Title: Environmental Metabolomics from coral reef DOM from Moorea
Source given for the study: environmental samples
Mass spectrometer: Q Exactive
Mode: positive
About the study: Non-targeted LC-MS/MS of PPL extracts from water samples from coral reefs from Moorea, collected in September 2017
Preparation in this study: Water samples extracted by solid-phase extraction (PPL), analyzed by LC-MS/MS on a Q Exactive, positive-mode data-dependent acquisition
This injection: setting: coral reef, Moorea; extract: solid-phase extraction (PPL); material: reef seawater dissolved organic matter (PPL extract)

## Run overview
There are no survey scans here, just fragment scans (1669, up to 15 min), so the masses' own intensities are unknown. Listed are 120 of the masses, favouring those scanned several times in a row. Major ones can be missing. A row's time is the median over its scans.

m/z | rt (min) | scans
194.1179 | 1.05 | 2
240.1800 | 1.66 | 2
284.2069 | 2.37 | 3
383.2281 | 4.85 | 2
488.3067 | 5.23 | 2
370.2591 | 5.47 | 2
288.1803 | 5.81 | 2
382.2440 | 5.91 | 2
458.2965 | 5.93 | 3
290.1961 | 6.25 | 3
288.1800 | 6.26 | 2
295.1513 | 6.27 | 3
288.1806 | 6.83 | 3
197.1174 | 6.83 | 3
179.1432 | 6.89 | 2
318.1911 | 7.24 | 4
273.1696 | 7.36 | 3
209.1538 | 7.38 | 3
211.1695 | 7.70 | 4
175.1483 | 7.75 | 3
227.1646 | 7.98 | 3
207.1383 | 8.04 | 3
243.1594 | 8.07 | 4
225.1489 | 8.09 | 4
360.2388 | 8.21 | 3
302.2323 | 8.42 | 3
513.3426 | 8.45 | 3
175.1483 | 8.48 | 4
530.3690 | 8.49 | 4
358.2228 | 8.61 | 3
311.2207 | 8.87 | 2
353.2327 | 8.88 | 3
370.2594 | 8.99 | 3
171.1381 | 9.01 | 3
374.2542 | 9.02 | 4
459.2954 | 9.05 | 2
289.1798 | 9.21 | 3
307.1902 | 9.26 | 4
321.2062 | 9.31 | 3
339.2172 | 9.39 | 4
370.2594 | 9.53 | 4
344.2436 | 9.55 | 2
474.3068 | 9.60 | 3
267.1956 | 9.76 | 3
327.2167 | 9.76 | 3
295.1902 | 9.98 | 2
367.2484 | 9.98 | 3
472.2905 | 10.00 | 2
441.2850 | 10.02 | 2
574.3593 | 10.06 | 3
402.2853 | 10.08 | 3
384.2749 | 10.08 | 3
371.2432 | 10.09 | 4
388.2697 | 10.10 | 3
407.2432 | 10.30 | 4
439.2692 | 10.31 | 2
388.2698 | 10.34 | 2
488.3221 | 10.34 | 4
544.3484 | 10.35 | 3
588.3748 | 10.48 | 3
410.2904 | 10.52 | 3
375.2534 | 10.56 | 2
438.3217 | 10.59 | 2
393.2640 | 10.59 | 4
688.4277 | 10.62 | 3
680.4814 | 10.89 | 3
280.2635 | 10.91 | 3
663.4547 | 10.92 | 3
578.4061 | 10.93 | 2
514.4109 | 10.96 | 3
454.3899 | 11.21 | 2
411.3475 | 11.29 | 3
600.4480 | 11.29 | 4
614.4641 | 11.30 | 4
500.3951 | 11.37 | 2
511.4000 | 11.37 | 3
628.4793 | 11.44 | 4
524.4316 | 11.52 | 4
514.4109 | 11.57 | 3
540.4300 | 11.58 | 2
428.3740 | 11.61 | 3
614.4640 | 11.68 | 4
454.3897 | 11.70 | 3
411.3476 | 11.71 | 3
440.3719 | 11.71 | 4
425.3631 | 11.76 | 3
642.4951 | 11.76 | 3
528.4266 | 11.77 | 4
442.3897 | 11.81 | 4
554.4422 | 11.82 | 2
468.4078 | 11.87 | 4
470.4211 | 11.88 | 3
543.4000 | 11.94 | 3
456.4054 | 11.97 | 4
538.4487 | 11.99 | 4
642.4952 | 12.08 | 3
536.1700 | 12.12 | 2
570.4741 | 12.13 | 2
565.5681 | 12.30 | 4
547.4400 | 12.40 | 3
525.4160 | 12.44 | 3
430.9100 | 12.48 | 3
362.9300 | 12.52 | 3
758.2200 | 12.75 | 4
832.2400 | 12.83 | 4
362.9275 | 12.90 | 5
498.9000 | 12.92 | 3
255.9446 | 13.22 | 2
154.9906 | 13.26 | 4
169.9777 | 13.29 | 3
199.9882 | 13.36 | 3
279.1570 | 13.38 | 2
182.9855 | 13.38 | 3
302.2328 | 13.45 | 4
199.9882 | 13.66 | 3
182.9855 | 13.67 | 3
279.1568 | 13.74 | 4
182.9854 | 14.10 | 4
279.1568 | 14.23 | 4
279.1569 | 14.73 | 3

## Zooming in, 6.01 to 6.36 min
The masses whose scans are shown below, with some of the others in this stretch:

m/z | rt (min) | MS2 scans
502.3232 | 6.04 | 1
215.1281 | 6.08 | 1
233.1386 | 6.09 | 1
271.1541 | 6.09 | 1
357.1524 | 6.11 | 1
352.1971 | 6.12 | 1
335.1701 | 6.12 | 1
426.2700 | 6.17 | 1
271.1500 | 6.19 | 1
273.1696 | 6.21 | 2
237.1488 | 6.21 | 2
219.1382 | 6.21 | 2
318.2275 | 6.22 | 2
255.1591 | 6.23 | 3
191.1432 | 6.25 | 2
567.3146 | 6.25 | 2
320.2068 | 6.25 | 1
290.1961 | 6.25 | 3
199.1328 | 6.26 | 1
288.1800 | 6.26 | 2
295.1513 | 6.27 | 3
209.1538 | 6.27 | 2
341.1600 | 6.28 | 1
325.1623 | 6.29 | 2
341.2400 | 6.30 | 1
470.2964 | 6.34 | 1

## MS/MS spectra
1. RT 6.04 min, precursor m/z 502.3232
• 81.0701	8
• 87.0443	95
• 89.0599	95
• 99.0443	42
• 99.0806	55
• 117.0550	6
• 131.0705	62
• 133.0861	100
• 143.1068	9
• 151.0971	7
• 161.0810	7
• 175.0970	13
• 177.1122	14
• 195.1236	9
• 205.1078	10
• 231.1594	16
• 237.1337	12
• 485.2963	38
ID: Ion C22H48NO11+, likely [M+NH4]+ of C22H44O11; structure open. Estimated probability 0.98.
Assigned peaks: 485.2963 C22H45O11+; 237.1337 C10H21O6+; 231.1594 C12H23O4+; 205.1078 C9H17O5+; 195.1236 C8H19O5+; 177.1122 C8H17O4+; 175.0970 C8H15O4+; 161.0810 C7H13O4+; 143.1068 C8H15O2+; 133.0861 C6H13O3+; 131.0705 C6H11O3+; 117.0550 C5H9O3+; 99.0806 C6H11O+; 99.0443 C5H7O2+; 89.0599 C4H9O2+; 87.0443 C4H7O2+; 81.0701 C6H9+

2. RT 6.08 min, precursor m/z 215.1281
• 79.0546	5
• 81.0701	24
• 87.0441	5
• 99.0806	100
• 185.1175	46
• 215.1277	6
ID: Ion formula probably C11H19O4+. Estimated probability 0.77.
Assigned peaks: 215.1277 C11H19O4+ precursor; 185.1175 C10H17O3+; 99.0806 C6H11O+; 87.0441 C4H7O2+; 81.0701 C6H9+; 79.0546 C6H7+

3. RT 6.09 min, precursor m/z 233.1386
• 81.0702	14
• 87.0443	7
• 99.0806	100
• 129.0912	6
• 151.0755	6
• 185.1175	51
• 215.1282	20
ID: Ion C11H21O5+, likely [M+H]+ of C11H20O5; structure open. Estimated probability 0.72.
Candidates for C11H20O5 [M+H]+, with the chance of each: CCC1(OC)OOC(C)(C)CC1C(=O)OC (19%); bis(5-methyl-1,3-dioxan-5-yl)methanol, CC1(C(O)C2(C)COCOC2)COCOC1 (7%); other (74%)
Assigned peaks: 215.1282 C11H19O4+; 185.1175 C10H17O3+; 151.0755 C9H11O2+; 129.0912 C7H13O2+; 99.0806 C6H11O+; 87.0443 C4H7O2+; 81.0702 C6H9+

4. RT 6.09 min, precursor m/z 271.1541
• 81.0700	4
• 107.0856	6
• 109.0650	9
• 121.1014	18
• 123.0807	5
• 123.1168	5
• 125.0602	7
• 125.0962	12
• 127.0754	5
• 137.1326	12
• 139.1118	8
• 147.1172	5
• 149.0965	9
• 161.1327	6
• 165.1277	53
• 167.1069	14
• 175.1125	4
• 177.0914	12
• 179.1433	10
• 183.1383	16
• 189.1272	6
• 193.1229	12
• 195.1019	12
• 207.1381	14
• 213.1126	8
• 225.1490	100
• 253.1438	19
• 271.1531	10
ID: Composition C14H23O5+; not identified further. Estimated probability 0.98.
Assigned peaks: 271.1531 C14H23O5+ precursor; 253.1438 C14H21O4+; 225.1490 C13H21O3+; 213.1126 C11H17O4+; 207.1381 C13H19O2+; 195.1019 C11H15O3+; 193.1229 C12H17O2+; 189.1272 C13H17O+; 183.1383 C11H19O2+; 179.1433 C12H19O+; 177.0914 C11H13O2+; 175.1125 C12H15O+; 167.1069 C10H15O2+; 165.1277 C11H17O+; 161.1327 C12H17+; 149.0965 C10H13O+; 147.1172 C11H15+; 139.1118 C9H15O+; 137.1326 C10H17+; 127.0754 C7H11O2+; 125.0962 C8H13O+; 125.0602 C7H9O2+; 123.0807 C8H11O+; 109.0650 C7H9O+; 107.0856 C8H11+; 81.0700 C6H9+

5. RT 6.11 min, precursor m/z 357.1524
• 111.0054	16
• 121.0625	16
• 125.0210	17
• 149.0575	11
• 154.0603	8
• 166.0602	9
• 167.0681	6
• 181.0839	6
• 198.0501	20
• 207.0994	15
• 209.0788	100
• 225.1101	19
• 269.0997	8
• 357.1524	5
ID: Losses from the precursor: C5H8O4 to 225.1101. Formula candidates: C15H26NaO8+ 0.35. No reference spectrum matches.

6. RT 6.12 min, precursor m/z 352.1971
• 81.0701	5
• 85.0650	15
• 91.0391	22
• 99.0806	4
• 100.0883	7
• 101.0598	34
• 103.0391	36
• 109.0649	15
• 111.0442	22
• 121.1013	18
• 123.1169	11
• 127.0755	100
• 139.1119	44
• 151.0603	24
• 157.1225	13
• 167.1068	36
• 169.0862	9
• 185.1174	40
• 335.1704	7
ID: Ion formula probably C15H30NO8+. Estimated probability 0.67.
Assigned peaks: 335.1704 C15H27O8+; 185.1174 C10H17O3+; 169.0862 C9H13O3+; 167.1068 C10H15O2+; 157.1225 C9H17O2+; 151.0603 C5H11O5+; 139.1119 C9H15O+; 127.0755 C7H11O2+; 111.0442 C6H7O2+; 109.0649 C7H9O+; 103.0391 C4H7O3+; 101.0598 C5H9O2+; 99.0806 C6H11O+; 91.0391 C3H7O3+; 85.0650 C5H9O+; 81.0701 C6H9+

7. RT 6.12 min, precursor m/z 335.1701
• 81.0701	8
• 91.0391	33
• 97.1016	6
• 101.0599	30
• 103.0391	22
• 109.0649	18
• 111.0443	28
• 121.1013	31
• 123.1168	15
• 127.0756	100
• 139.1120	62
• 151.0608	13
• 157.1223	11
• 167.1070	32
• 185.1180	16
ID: Formula candidates: C15H27O8+ 0.86. Top candidate: [M+H]+ of C15H26O8. Under C15H27O8+: assigned product ions: 185.1180 C10H17O3+, 167.1070 C10H15O2+, 157.1223 C9H17O2+, 151.0608 C5H11O5+, 139.1120 C9H15O+, 127.0756 C7H11O2+, 111.0443 C6H7O2+, 109.0649 C7H9O+, 103.0391 C4H7O3+, 101.0599 C5H9O2+, 97.1016 C7H13+, 91.0391 C3H7O3+, 81.0701 C6H9+. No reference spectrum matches.

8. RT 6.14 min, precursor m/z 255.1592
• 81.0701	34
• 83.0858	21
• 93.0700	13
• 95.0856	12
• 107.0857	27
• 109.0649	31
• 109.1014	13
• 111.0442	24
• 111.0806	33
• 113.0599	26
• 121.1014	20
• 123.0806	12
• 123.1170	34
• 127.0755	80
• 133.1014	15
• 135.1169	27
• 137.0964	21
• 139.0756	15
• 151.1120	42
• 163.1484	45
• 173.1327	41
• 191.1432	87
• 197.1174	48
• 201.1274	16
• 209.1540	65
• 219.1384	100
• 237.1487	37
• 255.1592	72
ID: Composition C14H23O4+; not identified further. Estimated probability 1.00.
Assigned peaks: 255.1592 C14H23O4+ precursor; 237.1487 C14H21O3+; 219.1384 C14H19O2+; 209.1540 C13H21O2+; 201.1274 C14H17O+; 197.1174 C11H17O3+; 191.1432 C13H19O+; 173.1327 C13H17+; 163.1484 C12H19+; 139.0756 C8H11O2+; 137.0964 C9H13O+; 133.1014 C10H13+; 127.0755 C7H11O2+; 123.0806 C8H11O+; 113.0599 C6H9O2+; 111.0806 C7H11O+; 111.0442 C6H7O2+; 109.1014 C8H13+; 109.0649 C7H9O+; 107.0857 C8H11+; 95.0856 C7H11+; 93.0700 C7H9+; 83.0858 C6H11+; 81.0701 C6H9+

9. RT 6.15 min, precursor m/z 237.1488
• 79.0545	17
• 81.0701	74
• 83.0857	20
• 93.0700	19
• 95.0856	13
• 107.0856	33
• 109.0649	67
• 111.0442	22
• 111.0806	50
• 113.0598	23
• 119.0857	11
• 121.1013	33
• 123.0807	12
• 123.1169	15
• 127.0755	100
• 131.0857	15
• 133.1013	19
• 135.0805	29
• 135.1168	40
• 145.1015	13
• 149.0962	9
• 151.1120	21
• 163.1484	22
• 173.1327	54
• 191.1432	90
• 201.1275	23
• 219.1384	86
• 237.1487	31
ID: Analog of Rupestonic acid (C=C(C(=O)O)C1CCC(C)C2CC(=O)C(C)=C2C1); mass difference -12.0000, -C. Formula C14H20O3, [M+H]+. The formula is firmer than the structure.
Assigned peaks: 237.1487 C14H21O3+ precursor; 219.1384 C14H19O2+; 201.1275 C14H17O+; 191.1432 C13H19O+; 173.1327 C13H17+; 163.1484 C12H19+; 149.0962 C10H13O+; 145.1015 C11H13+; 135.0805 C9H11O+; 133.1013 C10H13+; 131.0857 C10H11+; 123.0807 C8H11O+; 119.0857 C9H11+; 111.0806 C7H11O+; 111.0442 C6H7O2+; 109.0649 C7H9O+; 107.0856 C8H11+; 95.0856 C7H11+; 93.0700 C7H9+; 83.0857 C6H11+; 81.0701 C6H9+; 79.0545 C6H7+

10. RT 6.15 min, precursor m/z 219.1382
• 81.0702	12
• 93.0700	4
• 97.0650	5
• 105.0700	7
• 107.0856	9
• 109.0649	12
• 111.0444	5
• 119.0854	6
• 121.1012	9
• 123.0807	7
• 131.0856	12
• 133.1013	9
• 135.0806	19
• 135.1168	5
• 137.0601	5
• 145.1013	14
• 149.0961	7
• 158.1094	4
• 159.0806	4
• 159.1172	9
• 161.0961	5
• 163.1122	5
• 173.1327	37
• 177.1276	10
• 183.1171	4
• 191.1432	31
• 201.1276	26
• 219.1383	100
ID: Composition C14H19O2+; not identified further. Estimated probability 1.00.
Assigned peaks: 219.1383 C14H19O2+ precursor; 201.1276 C14H17O+; 191.1432 C13H19O+; 183.1171 C14H15+; 177.1276 C12H17O+; 173.1327 C13H17+; 163.1122 C11H15O+; 161.0961 C11H13O+; 159.1172 C12H15+; 159.0806 C11H11O+; 158.1094 C12H14+•; 149.0961 C10H13O+; 145.1013 C11H13+; 137.0601 C8H9O2+; 135.0806 C9H11O+; 133.1013 C10H13+; 131.0856 C10H11+; 123.0807 C8H11O+; 119.0854 C9H11+; 111.0444 C6H7O2+; 109.0649 C7H9O+; 107.0856 C8H11+; 105.0700 C8H9+; 97.0650 C6H9O+; 93.0700 C7H9+; 81.0702 C6H9+

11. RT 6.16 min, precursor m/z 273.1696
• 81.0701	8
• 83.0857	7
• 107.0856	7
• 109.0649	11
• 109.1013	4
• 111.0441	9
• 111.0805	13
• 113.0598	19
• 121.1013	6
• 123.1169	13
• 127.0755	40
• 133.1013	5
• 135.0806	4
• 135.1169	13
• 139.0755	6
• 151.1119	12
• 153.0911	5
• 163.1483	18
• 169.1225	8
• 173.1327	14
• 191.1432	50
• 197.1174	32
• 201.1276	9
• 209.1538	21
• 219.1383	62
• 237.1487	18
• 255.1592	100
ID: Ion C14H25O5+, likely [M+H]+ of C14H24O5; structure open. Estimated probability 0.97.
Assigned peaks: 255.1592 C14H23O4+; 237.1487 C14H21O3+; 219.1383 C14H19O2+; 209.1538 C13H21O2+; 201.1276 C14H17O+; 197.1174 C11H17O3+; 191.1432 C13H19O+; 173.1327 C13H17+; 169.1225 C10H17O2+; 163.1483 C12H19+; 153.0911 C9H13O2+; 139.0755 C8H11O2+; 135.0806 C9H11O+; 133.1013 C10H13+; 127.0755 C7H11O2+; 113.0598 C6H9O2+; 111.0805 C7H11O+; 111.0441 C6H7O2+; 109.1013 C8H13+; 109.0649 C7H9O+; 107.0856 C8H11+; 83.0857 C6H11+; 81.0701 C6H9+

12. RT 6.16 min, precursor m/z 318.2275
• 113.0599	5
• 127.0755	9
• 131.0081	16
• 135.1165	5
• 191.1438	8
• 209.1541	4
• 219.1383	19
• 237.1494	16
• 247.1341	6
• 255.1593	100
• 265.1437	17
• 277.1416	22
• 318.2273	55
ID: Formula candidates: C16H32NO5+ 0.53. Top candidate: [M+H]+ of C16H31NO5. Under C16H32NO5+: assigned ions: 255.1593 C14H23O4+, 237.1494 C14H21O3+, 219.1383 C14H19O2+, 209.1541 C13H21O2+, 191.1438 C13H19O+, 127.0755 C7H11O2+, 113.0599 C6H9O2+. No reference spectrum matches.

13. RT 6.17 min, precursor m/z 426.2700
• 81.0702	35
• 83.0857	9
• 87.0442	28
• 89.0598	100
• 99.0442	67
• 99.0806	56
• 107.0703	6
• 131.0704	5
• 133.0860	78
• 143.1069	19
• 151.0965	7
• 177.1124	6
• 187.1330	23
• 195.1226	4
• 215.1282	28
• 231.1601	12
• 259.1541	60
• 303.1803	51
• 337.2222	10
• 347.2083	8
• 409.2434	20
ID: Ion C19H40NO9+, likely [M+NH4]+ of C19H36O9; structure open. Estimated probability 0.90.
Assigned peaks: 409.2434 C19H37O9+; 347.2083 C17H31O7+; 337.2222 C16H33O7+; 231.1601 C12H23O4+; 215.1282 C11H19O4+; 195.1226 C8H19O5+; 187.1330 C10H19O3+; 177.1124 C8H17O4+; 143.1069 C8H15O2+; 133.0860 C6H13O3+; 131.0704 C6H11O3+; 107.0703 C4H11O3+; 99.0806 C6H11O+; 99.0442 C5H7O2+; 89.0598 C4H9O2+; 87.0442 C4H7O2+; 83.0857 C6H11+; 81.0702 C6H9+

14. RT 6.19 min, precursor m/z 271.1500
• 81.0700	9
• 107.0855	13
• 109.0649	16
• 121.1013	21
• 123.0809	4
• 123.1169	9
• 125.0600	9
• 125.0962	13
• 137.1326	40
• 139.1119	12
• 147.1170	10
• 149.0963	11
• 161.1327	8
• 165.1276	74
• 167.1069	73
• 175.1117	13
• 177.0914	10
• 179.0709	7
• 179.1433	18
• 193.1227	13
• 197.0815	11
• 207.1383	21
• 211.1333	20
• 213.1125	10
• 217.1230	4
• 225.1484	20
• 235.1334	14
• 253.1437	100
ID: Small ions: 161.1327 C12H17+, 147.1170 C11H15+, 107.0855 C8H11+, 81.0700 C6H9+. No formula scored well. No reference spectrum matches.

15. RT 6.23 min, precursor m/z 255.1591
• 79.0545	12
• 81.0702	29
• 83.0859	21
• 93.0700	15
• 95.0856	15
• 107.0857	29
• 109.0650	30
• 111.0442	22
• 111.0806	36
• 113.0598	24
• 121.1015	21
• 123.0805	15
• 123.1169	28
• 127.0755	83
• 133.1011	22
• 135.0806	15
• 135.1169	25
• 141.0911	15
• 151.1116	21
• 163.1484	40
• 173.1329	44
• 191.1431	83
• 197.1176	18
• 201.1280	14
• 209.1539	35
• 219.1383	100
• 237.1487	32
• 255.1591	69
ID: Composition C14H23O4+; not identified further. Estimated probability 1.00.
Assigned peaks: 255.1591 C14H23O4+ precursor; 237.1487 C14H21O3+; 219.1383 C14H19O2+; 209.1539 C13H21O2+; 201.1280 C14H17O+; 197.1176 C11H17O3+; 191.1431 C13H19O+; 173.1329 C13H17+; 163.1484 C12H19+; 141.0911 C8H13O2+; 135.0806 C9H11O+; 133.1011 C10H13+; 127.0755 C7H11O2+; 123.0805 C8H11O+; 113.0598 C6H9O2+; 111.0806 C7H11O+; 111.0442 C6H7O2+; 109.0650 C7H9O+; 107.0857 C8H11+; 95.0856 C7H11+; 93.0700 C7H9+; 83.0859 C6H11+; 81.0702 C6H9+; 79.0545 C6H7+

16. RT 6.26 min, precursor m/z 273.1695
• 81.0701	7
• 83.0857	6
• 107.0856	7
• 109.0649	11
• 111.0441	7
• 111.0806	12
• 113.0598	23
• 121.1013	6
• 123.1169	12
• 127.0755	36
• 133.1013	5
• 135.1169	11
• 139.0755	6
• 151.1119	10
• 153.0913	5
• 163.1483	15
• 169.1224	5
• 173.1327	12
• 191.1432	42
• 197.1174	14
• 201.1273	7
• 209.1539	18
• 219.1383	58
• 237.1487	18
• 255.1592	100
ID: Ion C14H25O5+, likely [M+H]+ of C14H24O5; structure open. Estimated probability 0.97.
Assigned peaks: 255.1592 C14H23O4+; 237.1487 C14H21O3+; 219.1383 C14H19O2+; 209.1539 C13H21O2+; 201.1273 C14H17O+; 197.1174 C11H17O3+; 191.1432 C13H19O+; 173.1327 C13H17+; 169.1224 C10H17O2+; 163.1483 C12H19+; 153.0913 C9H13O2+; 139.0755 C8H11O2+; 133.1013 C10H13+; 127.0755 C7H11O2+; 113.0598 C6H9O2+; 111.0806 C7H11O+; 111.0441 C6H7O2+; 109.0649 C7H9O+; 107.0856 C8H11+; 83.0857 C6H11+; 81.0701 C6H9+

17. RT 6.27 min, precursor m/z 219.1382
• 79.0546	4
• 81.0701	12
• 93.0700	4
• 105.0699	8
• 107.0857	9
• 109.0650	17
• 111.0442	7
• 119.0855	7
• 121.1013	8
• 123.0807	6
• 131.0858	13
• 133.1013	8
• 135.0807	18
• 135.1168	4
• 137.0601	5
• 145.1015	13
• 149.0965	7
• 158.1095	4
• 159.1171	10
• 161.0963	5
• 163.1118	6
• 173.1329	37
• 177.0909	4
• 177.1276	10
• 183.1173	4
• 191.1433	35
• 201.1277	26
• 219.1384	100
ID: Composition C14H19O2+; not identified further. Estimated probability 1.00.
Assigned peaks: 219.1384 C14H19O2+ precursor; 201.1277 C14H17O+; 191.1433 C13H19O+; 183.1173 C14H15+; 177.1276 C12H17O+; 177.0909 C11H13O2+; 173.1329 C13H17+; 163.1118 C11H15O+; 161.0963 C11H13O+; 159.1171 C12H15+; 158.1095 C12H14+•; 149.0965 C10H13O+; 145.1015 C11H13+; 137.0601 C8H9O2+; 135.0807 C9H11O+; 133.1013 C10H13+; 131.0858 C10H11+; 123.0807 C8H11O+; 119.0855 C9H11+; 111.0442 C6H7O2+; 109.0650 C7H9O+; 107.0857 C8H11+; 105.0699 C8H9+; 93.0700 C7H9+; 81.0701 C6H9+; 79.0546 C6H7+

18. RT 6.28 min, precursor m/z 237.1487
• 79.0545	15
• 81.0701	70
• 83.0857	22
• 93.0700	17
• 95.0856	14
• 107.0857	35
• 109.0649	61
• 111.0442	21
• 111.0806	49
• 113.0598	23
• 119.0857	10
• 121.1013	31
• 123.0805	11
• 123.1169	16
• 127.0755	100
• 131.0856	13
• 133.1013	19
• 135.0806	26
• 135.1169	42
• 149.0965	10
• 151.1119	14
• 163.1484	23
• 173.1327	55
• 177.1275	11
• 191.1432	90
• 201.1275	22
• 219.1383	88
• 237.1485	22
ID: Level 3: related to the [M+H]+ ion of Terrecyclic Acid, C=C1C(=O)CC2C3CCC(C(=O)O)C12CC3(C)C, with -C (-12.0000 Da). That gives C14H20O3 ([M+H]+). The link is tentative.
Assigned peaks: 237.1485 C14H21O3+ precursor; 219.1383 C14H19O2+; 201.1275 C14H17O+; 191.1432 C13H19O+; 177.1275 C12H17O+; 173.1327 C13H17+; 163.1484 C12H19+; 149.0965 C10H13O+; 135.0806 C9H11O+; 133.1013 C10H13+; 131.0856 C10H11+; 123.0805 C8H11O+; 119.0857 C9H11+; 111.0806 C7H11O+; 109.0649 C7H9O+; 107.0857 C8H11+; 95.0856 C7H11+; 93.0700 C7H9+; 83.0857 C6H11+; 81.0701 C6H9+

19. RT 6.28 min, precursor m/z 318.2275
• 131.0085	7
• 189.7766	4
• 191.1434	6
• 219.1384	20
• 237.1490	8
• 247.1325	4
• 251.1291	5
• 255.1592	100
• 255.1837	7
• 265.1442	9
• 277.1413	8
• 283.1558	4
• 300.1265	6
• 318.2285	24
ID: Ion formula probably C16H32NO5+. The call may need more than this one scan. Estimated probability 0.71.
Assigned peaks: 318.2285 C16H32NO5+ precursor; 255.1592 C14H23O4+; 237.1490 C14H21O3+; 219.1384 C14H19O2+; 191.1434 C13H19O+

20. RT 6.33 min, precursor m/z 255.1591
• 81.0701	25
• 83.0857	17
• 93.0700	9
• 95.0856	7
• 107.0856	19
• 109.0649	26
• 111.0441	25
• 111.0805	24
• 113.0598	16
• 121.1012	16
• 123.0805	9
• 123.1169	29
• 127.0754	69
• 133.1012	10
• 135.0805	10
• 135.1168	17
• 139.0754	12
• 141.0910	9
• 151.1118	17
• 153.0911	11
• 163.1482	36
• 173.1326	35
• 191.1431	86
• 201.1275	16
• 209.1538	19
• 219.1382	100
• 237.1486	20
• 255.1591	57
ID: Composition C14H23O4+; not identified further. Estimated probability 1.00.
Assigned peaks: 255.1591 C14H23O4+ precursor; 237.1486 C14H21O3+; 219.1382 C14H19O2+; 209.1538 C13H21O2+; 201.1275 C14H17O+; 191.1431 C13H19O+; 173.1326 C13H17+; 163.1482 C12H19+; 153.0911 C9H13O2+; 141.0910 C8H13O2+; 139.0754 C8H11O2+; 135.0805 C9H11O+; 133.1012 C10H13+; 127.0754 C7H11O2+; 123.0805 C8H11O+; 113.0598 C6H9O2+; 111.0805 C7H11O+; 111.0441 C6H7O2+; 109.0649 C7H9O+; 107.0856 C8H11+; 95.0856 C7H11+; 93.0700 C7H9+; 83.0857 C6H11+; 81.0701 C6H9+

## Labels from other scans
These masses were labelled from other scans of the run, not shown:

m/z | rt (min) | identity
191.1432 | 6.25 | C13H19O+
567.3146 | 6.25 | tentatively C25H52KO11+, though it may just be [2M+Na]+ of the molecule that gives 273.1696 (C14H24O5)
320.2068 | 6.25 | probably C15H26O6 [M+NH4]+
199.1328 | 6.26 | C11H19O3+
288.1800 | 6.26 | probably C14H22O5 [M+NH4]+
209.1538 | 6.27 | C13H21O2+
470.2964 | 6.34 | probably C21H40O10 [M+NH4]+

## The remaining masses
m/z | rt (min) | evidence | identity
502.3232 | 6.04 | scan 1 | probably C22H44O11 [M+NH4]+
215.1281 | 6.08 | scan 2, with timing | probably [M+H-H2O]+ of the molecule that gives 233.1386 (C11H20O5)
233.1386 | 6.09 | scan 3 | probably C11H20O5 [M+H]+
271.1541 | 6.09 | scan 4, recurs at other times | C14H23O5+ (perhaps background, or a peak's tail)
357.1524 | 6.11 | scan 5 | unknown
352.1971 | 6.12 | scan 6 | tentatively C15H30NO8+
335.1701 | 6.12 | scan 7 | unknown
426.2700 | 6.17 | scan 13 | probably C19H36O9 [M+NH4]+
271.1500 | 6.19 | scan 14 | unknown
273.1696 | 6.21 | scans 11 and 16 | probably C14H24O5 [M+H]+
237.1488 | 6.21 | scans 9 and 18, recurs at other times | probably C14H20O3 [M+H]+ (perhaps background, or a peak's tail)
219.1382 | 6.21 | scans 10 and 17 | C14H19O2+
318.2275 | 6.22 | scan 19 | tentatively C16H32NO5+
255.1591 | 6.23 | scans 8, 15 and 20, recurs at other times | C14H23O4+ (perhaps background, or a peak's tail)
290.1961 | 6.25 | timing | probably [M+NH4]+ of the molecule that gives 273.1696 (C14H24O5)
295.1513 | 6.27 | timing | probably [M+Na]+ of the molecule that gives 273.1696 (C14H24O5)
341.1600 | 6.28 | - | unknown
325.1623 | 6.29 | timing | probably [M+Na]+ of the molecule that gives 320.2068 (C15H26O6)
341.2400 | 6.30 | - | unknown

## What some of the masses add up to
- At 6.09 min, 2 masses probably come from one molecule, C11H20O5: 233.1386 [M+H]+ and 215.1281 [M+H-H2O]+.
- At 6.21 min, 3 masses probably come from one molecule, C14H24O5: 273.1696 [M+H]+, 295.1513 [M+Na]+ and 290.1961 [M+NH4]+.
- At 6.25 min, 2 masses probably come from one molecule, C15H26O6: 320.2068 [M+NH4]+ and 325.1623 [M+Na]+.